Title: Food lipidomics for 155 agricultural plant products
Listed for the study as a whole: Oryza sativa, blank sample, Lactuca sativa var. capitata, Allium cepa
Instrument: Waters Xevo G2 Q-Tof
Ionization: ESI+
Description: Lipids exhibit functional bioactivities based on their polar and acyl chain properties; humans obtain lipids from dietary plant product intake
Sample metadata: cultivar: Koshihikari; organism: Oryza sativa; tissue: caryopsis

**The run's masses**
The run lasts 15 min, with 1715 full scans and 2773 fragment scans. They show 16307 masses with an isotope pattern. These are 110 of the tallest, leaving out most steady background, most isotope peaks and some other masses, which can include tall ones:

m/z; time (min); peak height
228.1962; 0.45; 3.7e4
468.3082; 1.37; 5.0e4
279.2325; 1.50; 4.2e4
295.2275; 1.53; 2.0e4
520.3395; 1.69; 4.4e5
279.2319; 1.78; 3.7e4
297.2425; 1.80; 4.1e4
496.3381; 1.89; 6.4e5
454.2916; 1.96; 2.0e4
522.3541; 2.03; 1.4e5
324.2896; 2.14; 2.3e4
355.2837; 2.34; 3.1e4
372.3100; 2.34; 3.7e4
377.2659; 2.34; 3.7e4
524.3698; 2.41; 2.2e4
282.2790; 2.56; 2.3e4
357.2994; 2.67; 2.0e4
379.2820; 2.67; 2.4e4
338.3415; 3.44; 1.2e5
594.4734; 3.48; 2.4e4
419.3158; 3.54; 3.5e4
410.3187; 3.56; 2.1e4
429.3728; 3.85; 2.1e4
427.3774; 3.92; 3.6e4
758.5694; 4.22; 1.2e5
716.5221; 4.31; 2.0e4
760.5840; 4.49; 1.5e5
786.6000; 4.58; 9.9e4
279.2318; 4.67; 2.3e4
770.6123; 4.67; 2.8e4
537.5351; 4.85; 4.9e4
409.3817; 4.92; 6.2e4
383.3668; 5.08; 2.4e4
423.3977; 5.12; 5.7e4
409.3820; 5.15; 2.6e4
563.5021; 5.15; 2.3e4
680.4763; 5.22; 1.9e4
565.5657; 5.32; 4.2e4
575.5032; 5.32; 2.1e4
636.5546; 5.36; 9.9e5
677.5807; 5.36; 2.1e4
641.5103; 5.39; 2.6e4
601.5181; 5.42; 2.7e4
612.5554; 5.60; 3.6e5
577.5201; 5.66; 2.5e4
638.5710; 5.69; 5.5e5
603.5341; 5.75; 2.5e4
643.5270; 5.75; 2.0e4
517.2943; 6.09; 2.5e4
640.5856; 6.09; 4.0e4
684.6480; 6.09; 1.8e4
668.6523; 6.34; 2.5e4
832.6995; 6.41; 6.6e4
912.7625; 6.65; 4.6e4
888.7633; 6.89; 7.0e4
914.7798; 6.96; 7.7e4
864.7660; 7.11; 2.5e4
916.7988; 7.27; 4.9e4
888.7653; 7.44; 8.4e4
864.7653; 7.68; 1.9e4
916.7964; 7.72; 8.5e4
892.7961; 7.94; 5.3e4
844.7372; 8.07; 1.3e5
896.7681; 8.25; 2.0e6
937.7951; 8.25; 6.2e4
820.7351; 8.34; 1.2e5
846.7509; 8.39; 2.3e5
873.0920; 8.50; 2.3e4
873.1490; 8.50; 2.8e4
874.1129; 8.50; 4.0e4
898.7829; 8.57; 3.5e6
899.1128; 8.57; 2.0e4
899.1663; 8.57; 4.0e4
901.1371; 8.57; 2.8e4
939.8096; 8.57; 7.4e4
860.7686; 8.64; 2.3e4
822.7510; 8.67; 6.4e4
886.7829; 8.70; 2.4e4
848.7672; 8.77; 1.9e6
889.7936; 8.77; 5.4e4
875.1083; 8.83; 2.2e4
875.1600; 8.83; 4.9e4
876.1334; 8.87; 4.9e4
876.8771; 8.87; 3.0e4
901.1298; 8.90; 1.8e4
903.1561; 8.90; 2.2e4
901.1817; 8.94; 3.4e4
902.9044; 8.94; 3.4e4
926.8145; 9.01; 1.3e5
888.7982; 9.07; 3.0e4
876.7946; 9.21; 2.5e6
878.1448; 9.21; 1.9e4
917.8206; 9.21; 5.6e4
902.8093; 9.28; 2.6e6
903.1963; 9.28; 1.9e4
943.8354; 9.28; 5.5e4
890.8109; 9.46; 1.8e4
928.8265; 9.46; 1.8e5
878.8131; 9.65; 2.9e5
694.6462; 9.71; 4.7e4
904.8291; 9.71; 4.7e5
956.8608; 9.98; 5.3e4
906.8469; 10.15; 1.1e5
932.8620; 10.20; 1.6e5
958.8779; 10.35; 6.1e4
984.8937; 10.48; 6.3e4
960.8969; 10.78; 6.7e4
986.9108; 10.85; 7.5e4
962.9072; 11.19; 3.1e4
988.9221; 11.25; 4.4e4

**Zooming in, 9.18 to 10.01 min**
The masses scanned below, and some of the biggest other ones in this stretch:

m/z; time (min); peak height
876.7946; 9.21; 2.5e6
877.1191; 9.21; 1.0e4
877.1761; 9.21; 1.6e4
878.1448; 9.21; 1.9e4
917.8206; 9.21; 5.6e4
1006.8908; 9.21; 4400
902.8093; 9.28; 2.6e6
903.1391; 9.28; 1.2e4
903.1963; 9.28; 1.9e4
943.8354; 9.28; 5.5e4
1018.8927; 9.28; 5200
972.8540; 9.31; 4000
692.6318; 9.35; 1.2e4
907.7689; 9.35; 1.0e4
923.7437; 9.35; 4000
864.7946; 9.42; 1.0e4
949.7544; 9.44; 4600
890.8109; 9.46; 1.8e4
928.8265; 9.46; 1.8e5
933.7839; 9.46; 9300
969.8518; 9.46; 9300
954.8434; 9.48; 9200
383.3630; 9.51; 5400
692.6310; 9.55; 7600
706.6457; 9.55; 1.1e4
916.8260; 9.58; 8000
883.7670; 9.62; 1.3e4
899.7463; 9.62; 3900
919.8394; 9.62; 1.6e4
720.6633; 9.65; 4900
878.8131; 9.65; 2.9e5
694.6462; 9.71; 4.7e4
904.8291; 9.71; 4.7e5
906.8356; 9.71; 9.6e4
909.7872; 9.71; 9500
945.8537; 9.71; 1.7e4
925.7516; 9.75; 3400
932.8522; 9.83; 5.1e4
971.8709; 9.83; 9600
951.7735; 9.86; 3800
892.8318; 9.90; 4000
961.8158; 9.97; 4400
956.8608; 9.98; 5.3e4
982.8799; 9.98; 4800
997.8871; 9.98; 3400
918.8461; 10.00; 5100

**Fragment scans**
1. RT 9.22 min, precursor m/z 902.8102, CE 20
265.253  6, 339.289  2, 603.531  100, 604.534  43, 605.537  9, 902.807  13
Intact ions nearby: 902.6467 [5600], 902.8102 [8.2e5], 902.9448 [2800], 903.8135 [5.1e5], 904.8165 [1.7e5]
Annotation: Composition C57H108NO6+; not identified further. (p = 1.00). Class: Glycerolipids.
Annotated peaks: 265.253: C18H33O+ | 603.531: C39H71O4+ | 902.807: C57H108NO6+ (precursor)

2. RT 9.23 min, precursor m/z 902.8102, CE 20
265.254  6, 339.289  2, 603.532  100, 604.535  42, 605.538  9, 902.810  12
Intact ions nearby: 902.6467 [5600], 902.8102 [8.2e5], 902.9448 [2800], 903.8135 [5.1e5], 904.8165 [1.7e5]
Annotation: Composition C57H108NO6+; not identified further. (p = 1.00). Class: Glycerolipids.
Annotated peaks: 265.254: C18H33O+ | 603.532: C39H71O4+ | 902.810: C57H108NO6+ (precursor)

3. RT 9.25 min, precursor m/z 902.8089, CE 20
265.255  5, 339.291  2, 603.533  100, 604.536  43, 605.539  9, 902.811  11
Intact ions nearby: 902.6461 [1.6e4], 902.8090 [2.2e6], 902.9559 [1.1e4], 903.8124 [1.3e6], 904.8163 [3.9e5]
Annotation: Lipid: TG 54:3 (C57H104O6, [M+NH4]+).
Annotated peaks: 265.255: C18H33O+ | 603.533: C39H71O4+ | 902.811: C57H108NO6+ (precursor)

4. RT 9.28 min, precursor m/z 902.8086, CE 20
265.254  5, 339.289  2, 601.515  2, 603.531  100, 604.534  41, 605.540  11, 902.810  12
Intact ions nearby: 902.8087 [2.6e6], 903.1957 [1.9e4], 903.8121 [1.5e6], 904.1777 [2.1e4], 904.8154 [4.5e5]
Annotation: Composition C57H108NO6+; not identified further. (p = 1.00). Class: Glycerolipids.
Annotated peaks: 265.254: C18H33O+ | 603.531: C39H71O4+ | 902.810: C57H108NO6+ (precursor)

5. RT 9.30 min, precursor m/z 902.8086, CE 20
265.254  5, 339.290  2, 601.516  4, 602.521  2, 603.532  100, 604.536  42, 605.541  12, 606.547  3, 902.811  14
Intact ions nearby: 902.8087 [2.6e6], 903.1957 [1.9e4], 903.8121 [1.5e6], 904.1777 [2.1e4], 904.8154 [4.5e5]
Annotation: Best ion formula, uncertain: C57H108NO6+.
Annotated peaks: 265.254: C18H33O+ | 601.516: C39H69O4+ | 603.532: C39H71O4+ | 902.811: C57H108NO6+ (precursor)

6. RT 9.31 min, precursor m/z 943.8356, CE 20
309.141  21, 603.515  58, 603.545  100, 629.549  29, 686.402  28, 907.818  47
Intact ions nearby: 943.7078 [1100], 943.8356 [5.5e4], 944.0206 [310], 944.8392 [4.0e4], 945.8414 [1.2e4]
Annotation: Composition C59H111N2O6+; not identified further. This ion alone may not settle the call. (p = 0.95).
Annotated peaks: 603.515: C37H67N2O4+ | 603.545: C38H71N2O3+ | 907.818: C59H107N2O4+ (2 H2O lost)

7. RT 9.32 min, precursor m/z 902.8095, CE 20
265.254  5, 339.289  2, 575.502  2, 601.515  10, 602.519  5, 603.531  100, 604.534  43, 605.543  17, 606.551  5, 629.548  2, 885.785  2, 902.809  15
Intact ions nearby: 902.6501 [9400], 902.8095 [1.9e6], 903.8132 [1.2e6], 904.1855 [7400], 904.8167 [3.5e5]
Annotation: Composition C57H108NO6+; not identified further. (p = 1.00). Class: Glycerolipids.
Annotated peaks: 265.254: C18H33O+ | 601.515: C39H69O4+ | 603.531: C39H71O4+ | 606.551: C38H72NO4+ | 902.809: C57H108NO6+ (precursor)

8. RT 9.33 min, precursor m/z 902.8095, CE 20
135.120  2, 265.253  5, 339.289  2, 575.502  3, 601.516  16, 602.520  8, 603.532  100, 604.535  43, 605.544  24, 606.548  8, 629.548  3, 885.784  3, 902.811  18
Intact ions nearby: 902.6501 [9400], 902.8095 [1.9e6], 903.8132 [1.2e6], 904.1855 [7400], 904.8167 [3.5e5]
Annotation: Composition C57H108NO6+; not identified further. (p = 1.00).
Annotated peaks: 265.253: C18H33O+ | 601.516: C39H69O4+ | 603.532: C39H71O4+ | 902.811: C57H108NO6+ (precursor)

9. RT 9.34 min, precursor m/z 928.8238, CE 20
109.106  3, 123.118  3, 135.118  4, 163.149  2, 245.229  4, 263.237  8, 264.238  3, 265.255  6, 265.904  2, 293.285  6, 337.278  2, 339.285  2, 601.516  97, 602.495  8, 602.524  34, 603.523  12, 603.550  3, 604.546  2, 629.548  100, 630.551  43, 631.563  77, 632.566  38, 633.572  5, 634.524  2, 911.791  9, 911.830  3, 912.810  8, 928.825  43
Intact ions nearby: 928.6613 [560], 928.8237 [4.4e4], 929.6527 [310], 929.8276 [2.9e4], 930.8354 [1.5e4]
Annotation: Composition C59H110NO6+; not identified further. (p = 0.99). Class: Glycerolipids.
Annotated peaks: 135.118: C10H15+ | 263.237: C18H31O+ | 293.285: C20H37O+ | 601.516: C39H69O4+ | 629.548: C41H73O4+ | 631.563: C41H75O4+ | 928.825: C59H110NO6+ (precursor)

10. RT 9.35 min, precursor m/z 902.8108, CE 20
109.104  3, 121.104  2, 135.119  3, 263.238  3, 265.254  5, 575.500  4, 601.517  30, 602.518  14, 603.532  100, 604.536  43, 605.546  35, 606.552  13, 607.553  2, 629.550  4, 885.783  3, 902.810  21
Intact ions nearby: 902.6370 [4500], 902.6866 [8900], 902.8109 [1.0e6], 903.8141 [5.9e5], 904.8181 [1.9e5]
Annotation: Lipid: TG 54:3 (C57H104O6, [M+NH4]+).
Annotated peaks: 265.254: C18H33O+ | 575.500: C37H67O4+ | 601.517: C39H69O4+ | 603.532: C39H71O4+ | 605.546: C39H73O4+ | 902.810: C57H108NO6+ (precursor)

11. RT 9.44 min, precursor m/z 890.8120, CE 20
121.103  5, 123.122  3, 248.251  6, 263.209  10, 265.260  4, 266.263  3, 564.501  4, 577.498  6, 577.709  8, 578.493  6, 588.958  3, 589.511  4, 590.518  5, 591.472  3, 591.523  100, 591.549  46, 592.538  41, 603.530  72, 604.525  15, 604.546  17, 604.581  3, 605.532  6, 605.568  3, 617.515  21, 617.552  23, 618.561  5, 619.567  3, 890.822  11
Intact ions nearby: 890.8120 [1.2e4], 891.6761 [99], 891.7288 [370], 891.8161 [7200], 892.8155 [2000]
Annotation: Composition C56H108NO6+; not identified further. (p = 0.96). Class: Glycerolipids.
Annotated peaks: 564.501: C35H66NO4+ | 590.518: C37H68NO4+ | 603.530: C39H71O4+ | 604.525: C38H70NO4+ | 604.546: C35H74NO6+ | 617.552: C40H73O4+ | 890.822: C56H108NO6+ (precursor)

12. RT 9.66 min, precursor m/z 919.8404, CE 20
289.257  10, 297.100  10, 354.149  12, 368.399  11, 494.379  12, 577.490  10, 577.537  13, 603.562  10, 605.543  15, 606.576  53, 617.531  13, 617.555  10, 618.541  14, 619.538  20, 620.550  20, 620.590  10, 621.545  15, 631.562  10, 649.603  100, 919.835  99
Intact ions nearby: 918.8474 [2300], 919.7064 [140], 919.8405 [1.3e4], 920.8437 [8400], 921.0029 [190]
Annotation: Composition C57H111N2O6+; not identified further. This ion alone may not settle the call. (p = 0.90).
Annotated peaks: 577.490: C35H65N2O4+ | 605.543: C34H73N2O6+ | 617.555: C40H73O4+ | 618.541: C39H72NO4+ | 619.538: C38H71N2O4+ | 621.545: C39H73O5+ | 919.835: C57H111N2O6+ (precursor)

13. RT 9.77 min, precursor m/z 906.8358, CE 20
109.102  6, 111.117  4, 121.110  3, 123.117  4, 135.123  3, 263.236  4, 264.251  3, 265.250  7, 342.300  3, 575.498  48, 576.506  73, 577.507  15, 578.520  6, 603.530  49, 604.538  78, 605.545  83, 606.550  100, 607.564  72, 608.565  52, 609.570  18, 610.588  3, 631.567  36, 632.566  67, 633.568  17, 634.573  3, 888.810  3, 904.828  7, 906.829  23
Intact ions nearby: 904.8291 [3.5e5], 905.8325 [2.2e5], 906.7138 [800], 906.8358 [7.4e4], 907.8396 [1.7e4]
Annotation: Composition C57H110NO6+; not identified further. (p = 0.91) Class: Glycerolipids. The selected precursor is its M+2 isotope peak.

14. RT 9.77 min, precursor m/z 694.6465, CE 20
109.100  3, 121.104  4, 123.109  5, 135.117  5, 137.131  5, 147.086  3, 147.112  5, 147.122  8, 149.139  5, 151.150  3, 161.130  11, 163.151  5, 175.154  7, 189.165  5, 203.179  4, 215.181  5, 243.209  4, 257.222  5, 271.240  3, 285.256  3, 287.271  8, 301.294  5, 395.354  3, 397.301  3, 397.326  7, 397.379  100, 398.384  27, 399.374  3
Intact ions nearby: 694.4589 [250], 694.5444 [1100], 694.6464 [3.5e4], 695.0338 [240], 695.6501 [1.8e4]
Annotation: Composition C47H84NO2+; not identified further.

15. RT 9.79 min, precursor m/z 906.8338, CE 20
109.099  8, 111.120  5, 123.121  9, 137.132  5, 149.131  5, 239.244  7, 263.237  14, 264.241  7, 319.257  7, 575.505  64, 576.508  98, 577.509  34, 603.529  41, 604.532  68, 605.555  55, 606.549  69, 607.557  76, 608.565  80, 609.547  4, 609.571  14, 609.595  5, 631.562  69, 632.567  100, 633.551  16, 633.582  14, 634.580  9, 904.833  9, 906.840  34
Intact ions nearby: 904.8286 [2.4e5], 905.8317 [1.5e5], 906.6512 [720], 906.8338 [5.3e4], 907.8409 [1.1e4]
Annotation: Composition C57H110NO6+; not identified further. (p = 0.95) Class: Glycerolipids. The selected precursor is its M+2 isotope peak.

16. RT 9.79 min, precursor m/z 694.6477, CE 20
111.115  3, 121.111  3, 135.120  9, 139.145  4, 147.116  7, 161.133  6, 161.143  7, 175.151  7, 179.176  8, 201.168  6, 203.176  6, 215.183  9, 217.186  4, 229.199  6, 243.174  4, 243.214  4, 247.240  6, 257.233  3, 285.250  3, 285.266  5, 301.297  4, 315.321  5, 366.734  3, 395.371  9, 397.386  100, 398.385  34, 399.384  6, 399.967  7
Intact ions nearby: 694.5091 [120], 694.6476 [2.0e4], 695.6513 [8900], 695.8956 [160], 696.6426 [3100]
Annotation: Likely SE 29:1/18:2, CCCCCC=CCC=CCCCCCCCC(=O)OC1CCC2(C)C(=CCC3C2CCC2(C)C(C(C)CCC(CC)C(C)C)CCC32)C1 or a close isomer (C47H80O2, [M+NH4]+). (p = 0.71). Class: Steroids and steroid derivatives. A better scan would help confirm this.
Ranked candidates for C47H80O2 [M+NH4]+: SE 29:1/18:2, CCCCCC=CCC=CCCCCCCCC(=O)OC1CCC2(C)C(=CCC3C2CCC2(C)C(C(C)CCC(CC)C(C)C)CCC32)C1, p=0.20 | CCCCCCC=CC=CCCCCCCCC(=O)OC1CCC2(C)C(=CCC3C2CCC2(C)C(C(C)CCC(CC)C(C)C)CCC32)C1, p=0.12 | CC=C(CCC(C)C1CCC2C3CC=C4CC(OC(=O)CCCCCCCC=CCCCCCCCC)CCC4(C)C3CCC12C)C(C)C, p=0.08 | CCC=CCC=CCC=CCCCCCCCC(=O)OC1CCC2(C)C(CCC3C2CCC2(C)C(C(C)CCC(CC)C(C)C)CCC32)C1, p=0.07 | CCCCCCCCCC=CCCCCCCCC(=O)OC1CCC2(C)C(=CCC3C2CCC2(C)C(C(C)C=CC(C)C(C)C)CCC32)C1, p=0.05 | something else, p=0.48
Annotated peaks: 147.116: C11H15+ | 161.133: C12H17+ | 247.240: C18H31+ | 395.371: C29H47+ | 397.386: C29H49+

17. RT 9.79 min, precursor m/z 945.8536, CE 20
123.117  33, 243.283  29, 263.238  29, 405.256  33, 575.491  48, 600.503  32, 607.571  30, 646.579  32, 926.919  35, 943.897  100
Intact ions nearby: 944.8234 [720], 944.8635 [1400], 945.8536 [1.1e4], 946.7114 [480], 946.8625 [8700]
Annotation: Composition C59H113N2O6+; not identified further. This ion alone may not settle the call. (p = 0.95).
Annotated peaks: 123.117: C9H15+ | 263.238: C18H31O+ | 607.571: C39H75O4+ | 646.579: C41H76NO4+

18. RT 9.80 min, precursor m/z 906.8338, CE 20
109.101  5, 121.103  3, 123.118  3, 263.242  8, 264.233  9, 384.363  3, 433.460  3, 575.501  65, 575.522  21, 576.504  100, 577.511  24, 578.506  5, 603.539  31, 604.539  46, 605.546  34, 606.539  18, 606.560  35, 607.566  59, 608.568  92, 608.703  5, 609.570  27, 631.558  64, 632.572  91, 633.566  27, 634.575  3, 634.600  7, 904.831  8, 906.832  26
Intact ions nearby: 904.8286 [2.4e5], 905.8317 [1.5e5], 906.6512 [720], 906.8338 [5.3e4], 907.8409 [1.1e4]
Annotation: Composition C57H110NO6+; not identified further. (p = 0.91) Class: Glycerolipids. The selected precursor is its M+2 isotope peak.

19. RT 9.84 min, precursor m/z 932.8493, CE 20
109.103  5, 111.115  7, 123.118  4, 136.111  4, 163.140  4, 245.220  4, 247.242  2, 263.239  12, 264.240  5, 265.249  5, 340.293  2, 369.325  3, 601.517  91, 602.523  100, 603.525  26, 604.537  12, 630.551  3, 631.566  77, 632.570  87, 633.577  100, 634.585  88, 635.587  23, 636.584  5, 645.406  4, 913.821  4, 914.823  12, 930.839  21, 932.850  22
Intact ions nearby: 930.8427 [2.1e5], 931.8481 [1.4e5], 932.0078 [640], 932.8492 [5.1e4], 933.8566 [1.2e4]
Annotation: Best ion formula, uncertain: C59H112NO6+.

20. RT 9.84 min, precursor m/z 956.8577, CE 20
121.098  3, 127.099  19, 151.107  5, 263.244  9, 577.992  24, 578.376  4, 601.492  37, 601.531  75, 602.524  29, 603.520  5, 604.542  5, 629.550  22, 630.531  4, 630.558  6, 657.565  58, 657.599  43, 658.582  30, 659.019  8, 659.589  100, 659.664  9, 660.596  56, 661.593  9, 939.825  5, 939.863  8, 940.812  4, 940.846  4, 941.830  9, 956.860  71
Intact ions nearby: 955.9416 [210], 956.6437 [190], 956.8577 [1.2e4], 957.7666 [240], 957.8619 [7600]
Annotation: Best ion formula, uncertain: C61H114NO6+. (p = 0.88). Class: Glycerolipids.
Annotated peaks: 629.550: C41H73O4+ | 657.599: C40H81O6+ | 658.582: C42H76NO4+ | 660.596: C42H78NO4+ | 956.860: C61H114NO6+ (precursor)

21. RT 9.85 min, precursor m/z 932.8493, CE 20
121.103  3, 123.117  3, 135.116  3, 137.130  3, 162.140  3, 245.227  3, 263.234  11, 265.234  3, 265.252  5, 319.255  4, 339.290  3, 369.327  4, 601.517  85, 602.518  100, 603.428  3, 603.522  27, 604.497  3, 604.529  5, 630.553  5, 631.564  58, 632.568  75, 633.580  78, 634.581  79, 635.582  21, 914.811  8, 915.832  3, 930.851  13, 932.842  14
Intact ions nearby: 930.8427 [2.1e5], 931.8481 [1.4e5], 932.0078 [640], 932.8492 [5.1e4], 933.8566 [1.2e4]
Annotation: Composition C59H112NO6+; not identified further. (p = 0.95) Class: Glycerolipids. The selected precursor is its M+2 isotope peak.

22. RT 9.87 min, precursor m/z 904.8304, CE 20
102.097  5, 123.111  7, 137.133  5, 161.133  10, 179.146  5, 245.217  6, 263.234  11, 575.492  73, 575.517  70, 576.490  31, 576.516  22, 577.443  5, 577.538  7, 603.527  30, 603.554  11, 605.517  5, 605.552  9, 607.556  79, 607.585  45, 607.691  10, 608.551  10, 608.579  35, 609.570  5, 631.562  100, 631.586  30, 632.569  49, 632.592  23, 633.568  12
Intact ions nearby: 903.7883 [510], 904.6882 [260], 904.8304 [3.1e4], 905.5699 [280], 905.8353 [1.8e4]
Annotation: Composition C57H110NO6+; not identified further. A better scan would help confirm this. (p = 0.94).
Annotated peaks: 137.133: C10H17+ | 161.133: C12H17+ | 576.516: C33H70NO6+ | 603.554: C36H75O6+ | 605.517: C38H69O5+ | 605.552: C39H73O4+ | 631.562: C41H75O4+ | 631.586: C38H79O6+ | 632.592: C41H78NO3+

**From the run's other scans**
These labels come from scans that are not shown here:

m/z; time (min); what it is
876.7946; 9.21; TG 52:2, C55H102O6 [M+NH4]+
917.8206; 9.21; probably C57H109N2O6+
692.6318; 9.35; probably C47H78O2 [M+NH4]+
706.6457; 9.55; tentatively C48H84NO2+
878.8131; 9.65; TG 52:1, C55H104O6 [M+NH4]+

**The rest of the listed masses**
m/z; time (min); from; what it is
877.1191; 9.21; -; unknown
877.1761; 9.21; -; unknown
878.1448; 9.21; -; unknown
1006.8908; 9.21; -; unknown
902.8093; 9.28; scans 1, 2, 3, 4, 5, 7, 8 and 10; TG 54:3, C57H104O6 [M+NH4]+
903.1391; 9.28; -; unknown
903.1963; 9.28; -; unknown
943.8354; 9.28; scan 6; probably C59H111N2O6+
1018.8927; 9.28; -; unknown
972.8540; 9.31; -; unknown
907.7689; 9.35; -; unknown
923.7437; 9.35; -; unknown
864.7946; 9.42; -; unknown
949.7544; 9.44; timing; probably [M+K]+ of the molecule that gives 928.8265 (C59H106O6)
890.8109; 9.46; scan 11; C56H108NO6+
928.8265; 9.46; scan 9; C59H110NO6+, which with 933.7839 and 949.7544 fits [M+NH4]+ of C59H106O6
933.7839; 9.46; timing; probably [M+Na]+ of the molecule that gives 928.8265 (C59H106O6)
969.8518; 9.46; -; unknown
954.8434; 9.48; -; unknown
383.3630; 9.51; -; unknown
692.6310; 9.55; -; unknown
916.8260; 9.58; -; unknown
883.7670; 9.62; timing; probably [M+Na]+ of the molecule that gives 878.8131 (TG 52:1)
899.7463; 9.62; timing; probably [M+K]+ of the molecule that gives 878.8131 (TG 52:1)
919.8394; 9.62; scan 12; probably C57H111N2O6+
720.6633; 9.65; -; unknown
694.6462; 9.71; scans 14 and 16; likely SE 29:1/18:2 or an isomer, C47H80O2 [M+NH4]+
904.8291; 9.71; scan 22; probably C57H110NO6+, which with 909.7872 and 925.7516 fits [M+NH4]+ of C57H106O6
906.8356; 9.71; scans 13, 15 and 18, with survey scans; probably an isotope peak of 904.8291
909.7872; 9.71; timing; probably [M+Na]+ of the molecule that gives 904.8291 (C57H106O6)
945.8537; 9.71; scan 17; probably C59H113N2O6+
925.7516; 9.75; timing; probably [M+K]+ of the molecule that gives 904.8291 (C57H106O6)
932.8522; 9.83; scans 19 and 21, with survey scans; probably an isotope peak of 930.8447
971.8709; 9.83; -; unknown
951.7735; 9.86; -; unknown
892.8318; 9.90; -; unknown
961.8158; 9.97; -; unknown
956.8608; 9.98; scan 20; tentatively C61H114NO6+
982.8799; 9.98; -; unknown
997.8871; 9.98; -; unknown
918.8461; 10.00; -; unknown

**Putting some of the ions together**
- At 9.46 min, 3 masses probably come from one molecule, C59H106O6: 928.8265 [M+NH4]+, 933.7839 [M+Na]+ and 949.7544 [M+K]+.
- At 9.65 min, 3 masses probably come from one molecule, TG 52:1 (C55H104O6): 878.8131 [M+NH4]+, 883.7670 [M+Na]+ and 899.7463 [M+K]+.
- At 9.71 min, 3 masses probably come from one molecule, C57H106O6: 904.8291 [M+NH4]+, 909.7872 [M+Na]+ and 925.7516 [M+K]+.